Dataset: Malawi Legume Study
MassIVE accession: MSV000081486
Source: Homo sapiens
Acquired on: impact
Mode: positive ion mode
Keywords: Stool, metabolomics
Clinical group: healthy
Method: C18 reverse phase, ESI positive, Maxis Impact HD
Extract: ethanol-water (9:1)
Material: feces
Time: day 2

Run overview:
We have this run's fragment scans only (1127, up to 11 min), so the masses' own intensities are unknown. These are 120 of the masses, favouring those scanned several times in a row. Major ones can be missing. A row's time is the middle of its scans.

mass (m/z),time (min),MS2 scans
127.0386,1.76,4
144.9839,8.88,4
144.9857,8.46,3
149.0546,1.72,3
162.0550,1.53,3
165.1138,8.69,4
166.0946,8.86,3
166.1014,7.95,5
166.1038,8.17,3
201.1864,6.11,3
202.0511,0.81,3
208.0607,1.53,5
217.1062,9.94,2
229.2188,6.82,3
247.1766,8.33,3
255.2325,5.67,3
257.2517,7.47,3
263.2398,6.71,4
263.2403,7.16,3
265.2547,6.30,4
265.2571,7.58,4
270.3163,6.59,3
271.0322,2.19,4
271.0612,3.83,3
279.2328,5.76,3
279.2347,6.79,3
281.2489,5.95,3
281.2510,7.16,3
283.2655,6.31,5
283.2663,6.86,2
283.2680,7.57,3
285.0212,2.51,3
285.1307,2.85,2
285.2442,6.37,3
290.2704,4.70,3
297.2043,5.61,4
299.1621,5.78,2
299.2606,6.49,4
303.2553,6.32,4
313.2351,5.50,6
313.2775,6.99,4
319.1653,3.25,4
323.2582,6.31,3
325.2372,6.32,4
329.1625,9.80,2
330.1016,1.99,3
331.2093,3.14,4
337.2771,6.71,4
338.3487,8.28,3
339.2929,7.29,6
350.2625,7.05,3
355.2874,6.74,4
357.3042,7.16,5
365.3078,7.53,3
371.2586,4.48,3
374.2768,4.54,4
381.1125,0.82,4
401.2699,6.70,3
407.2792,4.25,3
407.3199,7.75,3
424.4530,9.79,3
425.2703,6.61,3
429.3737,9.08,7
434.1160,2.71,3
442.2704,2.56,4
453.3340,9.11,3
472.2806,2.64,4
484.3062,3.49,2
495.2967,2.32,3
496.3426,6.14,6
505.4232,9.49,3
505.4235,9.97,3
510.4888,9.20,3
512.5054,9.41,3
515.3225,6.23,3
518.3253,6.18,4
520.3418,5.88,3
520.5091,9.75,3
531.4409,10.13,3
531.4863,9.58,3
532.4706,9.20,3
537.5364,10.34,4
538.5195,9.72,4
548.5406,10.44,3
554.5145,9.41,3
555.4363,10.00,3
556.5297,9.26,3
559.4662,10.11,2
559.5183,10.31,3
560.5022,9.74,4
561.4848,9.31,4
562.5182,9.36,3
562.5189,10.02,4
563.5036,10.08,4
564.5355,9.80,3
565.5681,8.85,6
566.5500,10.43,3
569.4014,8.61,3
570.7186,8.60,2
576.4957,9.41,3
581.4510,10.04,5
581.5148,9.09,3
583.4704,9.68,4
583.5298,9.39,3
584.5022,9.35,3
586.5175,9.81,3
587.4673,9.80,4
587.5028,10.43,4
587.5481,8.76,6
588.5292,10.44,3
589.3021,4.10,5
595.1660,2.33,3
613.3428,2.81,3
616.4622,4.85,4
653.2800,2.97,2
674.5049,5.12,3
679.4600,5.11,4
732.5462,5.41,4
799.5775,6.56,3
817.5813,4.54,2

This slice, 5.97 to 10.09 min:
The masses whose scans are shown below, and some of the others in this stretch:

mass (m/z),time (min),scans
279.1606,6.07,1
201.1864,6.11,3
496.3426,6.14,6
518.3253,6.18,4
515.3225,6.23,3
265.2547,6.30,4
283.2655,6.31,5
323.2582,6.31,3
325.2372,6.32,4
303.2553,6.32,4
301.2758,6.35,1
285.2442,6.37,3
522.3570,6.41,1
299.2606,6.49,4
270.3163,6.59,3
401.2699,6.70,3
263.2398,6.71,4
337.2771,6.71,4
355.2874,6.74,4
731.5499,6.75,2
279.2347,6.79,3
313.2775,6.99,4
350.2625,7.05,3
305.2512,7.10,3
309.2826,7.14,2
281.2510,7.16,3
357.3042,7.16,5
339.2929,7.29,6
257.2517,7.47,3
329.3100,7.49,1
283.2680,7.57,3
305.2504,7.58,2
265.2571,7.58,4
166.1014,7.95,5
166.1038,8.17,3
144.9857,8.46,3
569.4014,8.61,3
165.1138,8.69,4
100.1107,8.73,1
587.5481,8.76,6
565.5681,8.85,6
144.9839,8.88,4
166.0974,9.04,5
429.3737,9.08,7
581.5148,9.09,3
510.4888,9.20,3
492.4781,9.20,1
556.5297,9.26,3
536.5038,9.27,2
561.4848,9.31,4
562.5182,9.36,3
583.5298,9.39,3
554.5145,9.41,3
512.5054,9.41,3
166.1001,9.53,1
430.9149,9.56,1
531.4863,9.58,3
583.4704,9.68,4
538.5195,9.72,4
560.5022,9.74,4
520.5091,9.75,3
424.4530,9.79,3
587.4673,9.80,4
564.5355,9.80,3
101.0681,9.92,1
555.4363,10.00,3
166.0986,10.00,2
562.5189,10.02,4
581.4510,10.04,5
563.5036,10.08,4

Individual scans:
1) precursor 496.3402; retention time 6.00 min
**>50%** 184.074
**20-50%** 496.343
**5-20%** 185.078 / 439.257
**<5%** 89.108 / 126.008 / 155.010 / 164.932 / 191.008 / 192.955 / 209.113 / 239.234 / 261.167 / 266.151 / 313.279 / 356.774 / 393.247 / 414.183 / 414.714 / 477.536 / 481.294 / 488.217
Ion formula C24H51NO7P+; adduct and structure open. Class: Glycerophospholipids.
Fragment ions: 155.010 C3H8O5P+ | 184.074 C5H15NO4P+ | 496.343 precursor

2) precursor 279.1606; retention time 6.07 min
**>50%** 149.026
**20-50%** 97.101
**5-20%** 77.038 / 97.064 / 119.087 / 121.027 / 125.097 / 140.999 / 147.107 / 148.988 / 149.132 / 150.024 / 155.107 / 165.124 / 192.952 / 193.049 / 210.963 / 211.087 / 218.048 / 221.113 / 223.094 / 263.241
C16H23O4+; most likely C16H22O4 as [M+H]+. No structure assigned. Class: Benzene and substituted derivatives.
Fragment ions: 77.038 C6H5+ | 97.064 C6H9O+ | 97.101 C7H13+ | 119.087 C9H11+ | 121.027 C7H5O2+ | 125.097 C8H13O+ | 149.026 C8H5O3+ | 149.132 C11H17+ | 155.107 C9H15O2+ | 193.049 C10H9O4+ (loss of C6H14)
Structure candidates for C16H22O4 [M+H]+, most likely first: Diisobutyl phthalate, CC(C)COC(=O)c1ccccc1C(=O)OCC(C)C (0.07) | Dibutyl phthalate, CCCCOC(=O)c1ccccc1C(=O)OCCCC (0.06) | Dibutyl terephthalate, CCCCOC(=O)c1ccc(C(=O)OCCCC)cc1 (0.04) | not listed (0.83)

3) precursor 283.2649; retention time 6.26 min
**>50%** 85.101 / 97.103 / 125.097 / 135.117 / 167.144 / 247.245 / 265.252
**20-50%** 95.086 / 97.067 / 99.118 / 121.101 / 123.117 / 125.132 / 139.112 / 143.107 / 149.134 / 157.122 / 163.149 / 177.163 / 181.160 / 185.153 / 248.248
Ion formula C18H35O2+; adduct and structure open.
Fragment ions: 85.101 C6H13+ | 95.086 C7H11+ | 97.067 C6H9O+ | 97.103 C7H13+ | 99.118 C7H15+ | 121.101 C9H13+ | 123.117 C9H15+ | 125.097 C8H13O+ | 125.132 C9H17+ | 135.117 C10H15+ | 139.112 C9H15O+ | 143.107 C8H15O2+ | 149.134 C11H17+ | 157.122 C9H17O2+ | 167.144 C11H19O+ | 181.160 C12H21O+ | 185.153 C11H21O2+ (loss of C7H14) | 247.245 C18H31+ (loss of 2 H2O) | 265.252 C18H33O+ (loss of H2O)

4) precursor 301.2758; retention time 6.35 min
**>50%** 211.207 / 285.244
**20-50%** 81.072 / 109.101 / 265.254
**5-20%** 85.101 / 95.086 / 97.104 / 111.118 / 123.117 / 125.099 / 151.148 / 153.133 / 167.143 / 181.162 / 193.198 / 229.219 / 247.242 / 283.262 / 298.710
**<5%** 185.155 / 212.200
C18H37O3+; most likely C18H36O3 as [M+H]+. No structure assigned.
Fragment ions: 81.072 C6H9+ | 85.101 C6H13+ | 95.086 C7H11+ | 109.101 C8H13+ | 111.118 C8H15+ | 123.117 C9H15+ | 151.148 C11H19+ | 185.155 C11H21O2+ | 211.207 C14H27O+ (loss of C4H10O2) | 229.219 C14H29O2+ (loss of C4H8O) | 247.242 C18H31+ (loss of 3 H2O) | 265.254 C18H33O+ (loss of 2 H2O) | 283.262 C18H35O2+ (loss of H2O) | 285.244 C17H33O3+ (loss of CH4)
Structure candidates for C18H36O3 [M+H]+, most likely first: 2-hydroxybutyl tetradecanoate, CCCCCCCCCCCCCC(=O)OCC(O)CC (0.10) | CCCCCCCCCCCCCC(=O)OC(C)C(C)O (in silico) (0.03) | not listed (0.87)

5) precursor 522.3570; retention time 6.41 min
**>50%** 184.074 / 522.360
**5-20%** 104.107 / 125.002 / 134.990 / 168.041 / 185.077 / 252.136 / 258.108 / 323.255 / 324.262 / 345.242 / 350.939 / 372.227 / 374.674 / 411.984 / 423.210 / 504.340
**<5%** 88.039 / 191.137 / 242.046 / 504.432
Ion formula C26H53NO7P+; adduct and structure open. Class: Glycerophospholipids.
Fragment ions: 88.039 C3H6NO2+ | 104.107 C5H14NO+ | 125.002 C2H6O4P+ | 168.041 C4H11NO4P+ | 184.074 C5H15NO4P+ | 252.136 C10H23NO4P+ | 522.360 precursor

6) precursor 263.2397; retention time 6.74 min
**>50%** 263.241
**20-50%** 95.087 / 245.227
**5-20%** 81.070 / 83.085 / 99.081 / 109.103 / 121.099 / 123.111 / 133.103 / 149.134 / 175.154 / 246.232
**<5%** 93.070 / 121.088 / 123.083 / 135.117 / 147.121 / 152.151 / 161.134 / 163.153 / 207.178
Ion formula C18H31O+; adduct and structure open. Class: Fatty Acyls.
Fragment ions: 81.070 C6H9+ | 83.085 C6H11+ | 93.070 C7H9+ | 95.087 C7H11+ | 99.081 C6H11O+ | 109.103 C8H13+ | 123.083 C8H11O+ | 133.103 C10H13+ | 135.117 C10H15+ | 149.134 C11H17+ | 161.134 C12H17+ | 245.227 C18H29+ (loss of H2O) | 263.241 precursor

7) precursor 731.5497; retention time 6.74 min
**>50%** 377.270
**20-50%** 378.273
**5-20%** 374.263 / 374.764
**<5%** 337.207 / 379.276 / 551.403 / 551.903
Ion formula C42H76NaO8+; adduct and structure open.
Fragment ions: 551.403 C32H55O7+

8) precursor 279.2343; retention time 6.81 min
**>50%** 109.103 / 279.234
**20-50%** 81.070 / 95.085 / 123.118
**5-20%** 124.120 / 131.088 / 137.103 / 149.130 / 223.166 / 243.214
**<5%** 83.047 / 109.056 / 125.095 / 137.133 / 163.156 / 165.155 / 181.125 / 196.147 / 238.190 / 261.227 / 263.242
Ion formula C18H31O2+; adduct and structure open.
Fragment ions: 81.070 C6H9+ | 95.085 C7H11+ | 109.103 C8H13+ | 123.118 C9H15+ | 125.095 C8H13O+ | 137.133 C10H17+ | 181.125 C11H17O2+ (loss of C7H14) | 243.214 C18H27+ (loss of 2 H2O) | 279.234 precursor

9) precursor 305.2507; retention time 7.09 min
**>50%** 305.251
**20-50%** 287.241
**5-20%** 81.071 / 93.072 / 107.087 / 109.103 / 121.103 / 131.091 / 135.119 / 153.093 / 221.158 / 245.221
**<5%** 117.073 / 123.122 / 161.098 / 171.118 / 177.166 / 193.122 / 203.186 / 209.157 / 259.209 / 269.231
Ion formula C20H33O2+; adduct and structure open. Class: Fatty Acyls.
Fragment ions: 81.071 C6H9+ | 93.072 C7H9+ | 107.087 C8H11+ | 109.103 C8H13+ | 121.103 C9H13+ | 135.119 C10H15+ | 153.093 C9H13O2+ | 161.098 C11H13O+ | 177.166 C13H21+ | 193.122 C12H17O2+ | 209.157 C13H21O2+ (loss of C7H12) | 259.209 C18H27O+ (loss of C2H6O) | 287.241 C20H31O+ (loss of H2O) | 305.251 precursor

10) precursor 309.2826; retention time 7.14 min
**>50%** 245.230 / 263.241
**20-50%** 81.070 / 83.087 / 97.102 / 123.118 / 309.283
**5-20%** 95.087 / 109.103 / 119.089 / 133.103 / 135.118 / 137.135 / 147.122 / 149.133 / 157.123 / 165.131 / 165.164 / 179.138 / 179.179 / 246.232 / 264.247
C20H37O2+; most likely C20H36O2 as [M+H]+. No structure assigned. Class: Fatty Acyls.
Fragment ions: 81.070 C6H9+ | 83.087 C6H11+ | 95.087 C7H11+ | 97.102 C7H13+ | 109.103 C8H13+ | 123.118 C9H15+ | 133.103 C10H13+ | 135.118 C10H15+ | 149.133 C11H17+ | 157.123 C9H17O2+ | 165.164 C12H21+ | 179.179 C13H23+ | 245.230 C18H29+ | 263.241 C18H31O+ (loss of C2H6O) | 309.283 precursor

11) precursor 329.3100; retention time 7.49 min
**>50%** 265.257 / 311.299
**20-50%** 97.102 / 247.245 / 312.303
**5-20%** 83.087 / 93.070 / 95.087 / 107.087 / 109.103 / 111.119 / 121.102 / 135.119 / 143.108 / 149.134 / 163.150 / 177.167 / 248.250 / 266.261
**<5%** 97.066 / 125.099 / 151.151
C20H41O3+; most likely C20H40O3 as [M+H]+. No structure assigned. Class: Fatty Acyls.
Fragment ions: 83.087 C6H11+ | 93.070 C7H9+ | 95.087 C7H11+ | 97.066 C6H9O+ | 97.102 C7H13+ | 107.087 C8H11+ | 109.103 C8H13+ | 111.119 C8H15+ | 121.102 C9H13+ | 135.119 C10H15+ | 143.108 C8H15O2+ | 149.134 C11H17+ | 151.151 C11H19+ | 163.150 C12H19+ | 177.167 C13H21+ | 247.245 C18H31+ | 311.299 C20H39O2+ (loss of H2O)
Structure candidates for C20H40O3 [M+H]+, most likely first: ethyl 12-hydroxyoctadecanoate, CCCCCCC(O)CCCCCCCCCCC(=O)OCC (0.09) | ethyl 10-hydroxyoctadecanoate, CCCCCCCCC(O)CCCCCCCCC(=O)OCC (0.07) | ethyl 9-hydroxyoctadecanoate, CCCCCCCCCC(O)CCCCCCCC(=O)OCC (0.06) | not listed (0.78)

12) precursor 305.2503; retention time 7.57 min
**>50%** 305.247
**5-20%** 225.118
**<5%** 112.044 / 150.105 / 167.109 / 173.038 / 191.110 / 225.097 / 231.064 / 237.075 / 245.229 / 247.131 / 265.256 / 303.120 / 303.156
Tentative composition C20H33O2+. A better scan would help confirm this.

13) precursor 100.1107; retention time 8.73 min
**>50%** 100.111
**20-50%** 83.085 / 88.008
Ion formula C6H14N+; adduct and structure open.
Fragment ions: 83.085 C6H11+ (loss of NH3) | 100.111 precursor

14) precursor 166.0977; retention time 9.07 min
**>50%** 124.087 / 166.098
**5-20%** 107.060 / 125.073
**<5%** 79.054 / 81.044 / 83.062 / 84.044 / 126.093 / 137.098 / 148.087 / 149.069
C8H12N3O+; most likely C8H11N3O as [M+H]+. No structure assigned.
Fragment ions: 83.062 C4H7N2+ (loss of C4H5NO) | 107.060 C6H7N2+ (loss of C2H5NO) | 124.087 C6H10N3+ (loss of C2H2O) | 125.073 C6H9N2O+ (loss of C2H3N) | 166.098 precursor

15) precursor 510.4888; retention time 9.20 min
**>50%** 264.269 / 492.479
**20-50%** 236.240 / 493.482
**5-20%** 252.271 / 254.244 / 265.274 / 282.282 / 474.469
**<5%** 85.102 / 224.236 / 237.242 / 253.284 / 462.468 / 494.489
Tentatively the lipid Cer 32:1;O2 (C32H63NO3, [M+H]+).
Fragment ions: 236.240 C16H30N+ | 252.271 C17H34N+ | 264.269 C18H34N+ | 282.282 C18H36NO+ | 474.469 C32H60NO+ (loss of 2 H2O) | 492.479 C32H62NO2+ (loss of H2O)

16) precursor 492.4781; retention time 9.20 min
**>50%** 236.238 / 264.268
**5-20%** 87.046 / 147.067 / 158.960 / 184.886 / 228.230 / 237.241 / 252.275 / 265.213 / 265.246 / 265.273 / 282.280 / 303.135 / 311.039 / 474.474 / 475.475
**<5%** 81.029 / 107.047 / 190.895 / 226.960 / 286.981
Elutes with scan 15, and the two masses fit one molecule, C32H63NO3, as [M+H]+ there and [M+H-H2O]+ here. That would make the ion C32H62NO2+.
Fragment ions: 236.238 C16H30N+ | 264.268 C18H34N+ | 282.280 C18H36NO+ | 474.474 C32H60NO+ (loss of H2O)

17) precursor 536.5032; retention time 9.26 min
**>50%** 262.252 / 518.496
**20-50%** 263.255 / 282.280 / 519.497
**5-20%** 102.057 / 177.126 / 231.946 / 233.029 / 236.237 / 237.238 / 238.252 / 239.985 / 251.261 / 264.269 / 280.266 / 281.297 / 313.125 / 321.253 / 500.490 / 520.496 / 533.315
C34H66NO3+; most likely C34H65NO3 as [M+H]+. No structure assigned. Class: Sphingolipids.
Fragment ions: 102.057 C4H8NO2+ | 236.237 C16H30N+ | 238.252 C16H32N+ | 262.252 C18H32N+ | 264.269 C18H34N+ | 280.266 C18H34NO+ | 282.280 C18H36NO+ | 500.490 C34H62NO+ (loss of 2 H2O) | 518.496 C34H64NO2+ (loss of H2O)

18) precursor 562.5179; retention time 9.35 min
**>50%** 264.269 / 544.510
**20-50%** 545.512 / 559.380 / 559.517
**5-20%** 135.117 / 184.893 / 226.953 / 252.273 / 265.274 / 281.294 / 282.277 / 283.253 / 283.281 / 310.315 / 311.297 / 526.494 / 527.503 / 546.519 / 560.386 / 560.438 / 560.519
C36H68NO3+; most likely C36H67NO3 as [M+H]+. No structure assigned. Class: Sphingolipids.
Fragment ions: 135.117 C10H15+ | 264.269 C18H34N+ | 310.315 C20H40NO+ | 311.297 C20H39O2+ | 544.510 C36H66NO2+ (loss of H2O)

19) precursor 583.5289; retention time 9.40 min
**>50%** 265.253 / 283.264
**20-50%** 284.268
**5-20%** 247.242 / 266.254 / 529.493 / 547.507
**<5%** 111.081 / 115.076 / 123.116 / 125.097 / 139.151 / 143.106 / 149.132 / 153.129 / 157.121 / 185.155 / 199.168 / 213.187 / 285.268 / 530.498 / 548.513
C36H71O5+; most likely C36H70O5 as [M+H]+. No structure assigned. Class: Fatty Acyls.
Fragment ions: 149.132 C11H17+ | 247.242 C18H31+ | 265.253 C18H33O+ | 283.264 C18H35O2+ | 547.507 C36H67O3+ (loss of 2 H2O)
Structure candidates for C36H70O5 [M+H]+, most likely first: 12-(12-hydroxyoctadecanoyloxy)octadecanoic acid, CCCCCCC(O)CCCCCCCCCCC(=O)OC(CCCCCC)CCCCCCCCCCC(=O)O (0.13) | 12-(7-hydroxyoctadecanoyloxy)octadecanoic acid, CCCCCCCCCCCC(O)CCCCCC(=O)OC(CCCCCC)CCCCCCCCCCC(=O)O (0.06) | not listed (0.81)

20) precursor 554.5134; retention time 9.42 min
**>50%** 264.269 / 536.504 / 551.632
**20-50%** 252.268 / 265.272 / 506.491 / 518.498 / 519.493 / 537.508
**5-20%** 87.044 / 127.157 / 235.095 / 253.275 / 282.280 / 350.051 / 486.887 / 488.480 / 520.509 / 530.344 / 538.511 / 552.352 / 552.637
C34H68NO4+; most likely C34H67NO4 as [M+H]+. No structure assigned. Class: Organooxygen compounds.
Fragment ions: 87.044 C4H7O2+ | 252.268 C17H34N+ | 264.269 C18H34N+ | 282.280 C18H36NO+ | 488.480 C33H62NO+ | 506.491 C33H64NO2+ (loss of CH4O2) | 518.498 C34H64NO2+ (loss of 2 H2O) | 536.504 C34H66NO3+ (loss of H2O)

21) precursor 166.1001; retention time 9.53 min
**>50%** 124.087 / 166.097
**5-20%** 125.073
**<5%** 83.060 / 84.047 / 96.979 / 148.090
C8H12N3O+; most likely C8H11N3O as [M+H]+. No structure assigned.
Fragment ions: 124.087 C6H10N3+ (loss of C2H2O) | 125.073 C6H9N2O+ (loss of C2H3N) | 166.097 precursor
Structure candidates for C8H11N3O [M+H]+, most likely first: CC(=O)Nc1nc(N)ccc1C (in silico) (0.08) | N-(5-cyclopropyl-1H-imidazol-2-yl)acetamide, CC(=O)Nc1ncc(C2CC2)[nH]1 (0.03) | CC(=O)Nc1cc(C)cc(N)n1 (in silico) (0.03) | CC(=O)Nc1ccc(C)c(N)n1 (in silico) (0.03) | not listed (0.83)

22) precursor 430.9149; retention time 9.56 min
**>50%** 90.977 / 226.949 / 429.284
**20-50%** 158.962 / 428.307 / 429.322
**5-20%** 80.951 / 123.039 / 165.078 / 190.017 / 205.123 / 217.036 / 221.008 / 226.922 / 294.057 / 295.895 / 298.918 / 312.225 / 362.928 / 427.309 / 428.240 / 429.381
Reads as salt cluster ion. A better scan would help confirm this.

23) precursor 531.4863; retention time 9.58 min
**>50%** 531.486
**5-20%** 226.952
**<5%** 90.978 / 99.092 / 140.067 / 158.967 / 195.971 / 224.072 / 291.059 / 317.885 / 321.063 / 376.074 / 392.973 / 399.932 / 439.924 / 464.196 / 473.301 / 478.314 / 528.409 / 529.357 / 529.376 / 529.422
Ion formula C32H64N2NaO2+; adduct and structure open. Another ion of the same compound would help confirm this.

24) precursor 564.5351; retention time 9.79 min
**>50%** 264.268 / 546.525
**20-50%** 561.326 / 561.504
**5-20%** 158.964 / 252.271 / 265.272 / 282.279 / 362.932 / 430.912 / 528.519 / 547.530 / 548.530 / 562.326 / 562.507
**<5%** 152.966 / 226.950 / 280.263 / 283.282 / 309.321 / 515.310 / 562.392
C36H70NO3+; most likely C36H69NO3 as [M+H]+. No structure assigned. Class: Sphingolipids.
Fragment ions: 252.271 C17H34N+ | 264.268 C18H34N+ | 282.279 C18H36NO+ | 528.519 C36H66NO+ (loss of 2 H2O) | 546.525 C36H68NO2+ (loss of H2O)

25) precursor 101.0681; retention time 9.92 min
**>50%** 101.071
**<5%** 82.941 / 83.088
Tentative composition C4H9N2O+.

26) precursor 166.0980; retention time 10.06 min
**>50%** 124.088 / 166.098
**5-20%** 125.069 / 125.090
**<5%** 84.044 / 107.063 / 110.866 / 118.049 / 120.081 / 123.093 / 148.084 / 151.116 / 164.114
C8H12N3O+; most likely C8H11N3O as [M+H]+. No structure assigned. Class: Organonitrogen compounds.
Fragment ions: 124.088 C6H10N3+ (loss of C2H2O) | 166.098 precursor
Structure candidates for C8H11N3O [M+H]+, most likely first: N-(4,6-dimethylpyrimidin-2-yl)acetamide, CC(=O)Nc1nc(C)cc(C)n1 (0.05) | N-(2,5-dimethylpyrimidin-4-yl)acetamide, CC(=O)Nc1nc(C)ncc1C (in silico) (0.05) | not listed (0.90)

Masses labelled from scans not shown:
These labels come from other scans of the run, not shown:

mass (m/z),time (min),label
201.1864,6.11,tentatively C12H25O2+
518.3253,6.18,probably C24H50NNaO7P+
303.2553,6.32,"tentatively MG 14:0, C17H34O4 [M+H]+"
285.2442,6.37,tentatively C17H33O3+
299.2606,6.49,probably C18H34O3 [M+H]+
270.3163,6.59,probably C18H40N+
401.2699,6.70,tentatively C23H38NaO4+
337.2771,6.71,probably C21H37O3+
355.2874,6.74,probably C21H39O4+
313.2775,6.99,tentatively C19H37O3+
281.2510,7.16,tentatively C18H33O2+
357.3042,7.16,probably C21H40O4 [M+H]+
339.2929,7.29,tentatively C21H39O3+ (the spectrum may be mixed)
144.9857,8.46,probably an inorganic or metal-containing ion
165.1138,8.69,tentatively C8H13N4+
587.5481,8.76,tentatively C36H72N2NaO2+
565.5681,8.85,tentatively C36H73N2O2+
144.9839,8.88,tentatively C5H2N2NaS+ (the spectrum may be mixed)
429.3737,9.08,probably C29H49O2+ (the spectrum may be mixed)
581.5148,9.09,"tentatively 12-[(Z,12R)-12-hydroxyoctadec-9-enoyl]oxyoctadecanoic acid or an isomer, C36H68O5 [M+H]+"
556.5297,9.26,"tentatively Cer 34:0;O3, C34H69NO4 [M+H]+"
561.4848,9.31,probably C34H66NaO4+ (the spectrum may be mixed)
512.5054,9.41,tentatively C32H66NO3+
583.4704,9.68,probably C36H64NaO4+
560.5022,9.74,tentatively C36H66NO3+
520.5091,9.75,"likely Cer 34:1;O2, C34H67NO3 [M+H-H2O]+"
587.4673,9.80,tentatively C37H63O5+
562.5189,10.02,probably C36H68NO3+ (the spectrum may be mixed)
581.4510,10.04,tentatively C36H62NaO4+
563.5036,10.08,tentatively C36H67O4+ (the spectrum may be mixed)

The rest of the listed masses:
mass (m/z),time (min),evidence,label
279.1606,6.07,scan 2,probably C16H22O4 [M+H]+
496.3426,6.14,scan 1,C24H51NO7P+
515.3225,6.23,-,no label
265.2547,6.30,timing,probably [M+H-2H2O]+ of the molecule that gives 301.2758 (C18H36O3)
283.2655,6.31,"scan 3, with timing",probably [M+H-H2O]+ of the molecule that gives 301.2758 (C18H36O3)
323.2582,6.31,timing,probably [M+Na]+ of the molecule that gives 301.2758 (C18H36O3)
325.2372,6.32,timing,probably [M+Na]+ of the molecule that gives 303.2553 (tentatively MG 14:0)
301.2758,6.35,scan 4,probably C18H36O3 [M+H]+
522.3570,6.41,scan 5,C26H53NO7P+
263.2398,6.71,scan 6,C18H31O+
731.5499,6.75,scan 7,C42H76NaO8+
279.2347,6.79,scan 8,C18H31O2+
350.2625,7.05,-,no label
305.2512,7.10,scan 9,C20H33O2+
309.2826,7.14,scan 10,probably C20H36O2 [M+H]+
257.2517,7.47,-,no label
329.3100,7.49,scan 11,probably C20H40O3 [M+H]+
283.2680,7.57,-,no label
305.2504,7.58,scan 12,tentatively C20H33O2+
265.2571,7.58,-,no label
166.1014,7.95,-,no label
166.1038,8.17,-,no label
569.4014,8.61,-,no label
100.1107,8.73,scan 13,C6H14N+
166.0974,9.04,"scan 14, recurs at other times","probably C8H11N3O [M+H]+ (perhaps background, or a peak's tail)"
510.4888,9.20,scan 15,"tentatively Cer 32:1;O2, C32H63NO3 [M+H]+"
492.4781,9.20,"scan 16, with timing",probably [M+H-H2O]+ of the molecule that gives 510.4888 (tentatively Cer 32:1;O2)
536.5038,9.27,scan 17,probably C34H65NO3 [M+H]+
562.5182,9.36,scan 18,probably C36H67NO3 [M+H]+
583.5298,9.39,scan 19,probably C36H70O5 [M+H]+
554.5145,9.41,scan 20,probably C34H67NO4 [M+H]+
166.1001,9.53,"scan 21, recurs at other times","probably C8H11N3O [M+H]+ (perhaps background, or a peak's tail)"
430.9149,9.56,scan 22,probably a salt cluster ion
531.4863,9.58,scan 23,probably C32H64N2NaO2+
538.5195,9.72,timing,probably [M+H]+ of the molecule that gives 520.5091 (likely Cer 34:1;O2)
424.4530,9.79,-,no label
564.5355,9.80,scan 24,probably C36H69NO3 [M+H]+
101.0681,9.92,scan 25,tentatively C4H9N2O+
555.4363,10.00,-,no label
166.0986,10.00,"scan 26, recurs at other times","probably C8H11N3O [M+H]+ (perhaps background, or a peak's tail)"

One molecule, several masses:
- At 6.32 min, 2 masses probably come from one molecule, tentatively MG 14:0 (C17H34O4): 303.2553 [M+H]+ and 325.2372 [M+Na]+.
- At 6.35 min, 4 masses probably come from one molecule, C18H36O3: 301.2758 [M+H]+, 323.2582 [M+Na]+, 283.2655 [M+H-H2O]+ and 265.2547 [M+H-2H2O]+.
- At 9.20 min, 2 masses probably come from one molecule, tentatively Cer 32:1;O2 (C32H63NO3): 510.4888 [M+H]+ and 492.4781 [M+H-H2O]+.
- At 9.75 min, 2 masses probably come from one molecule, likely Cer 34:1;O2 (C34H67NO3): 520.5091 [M+H-H2O]+ and 538.5195 [M+H]+.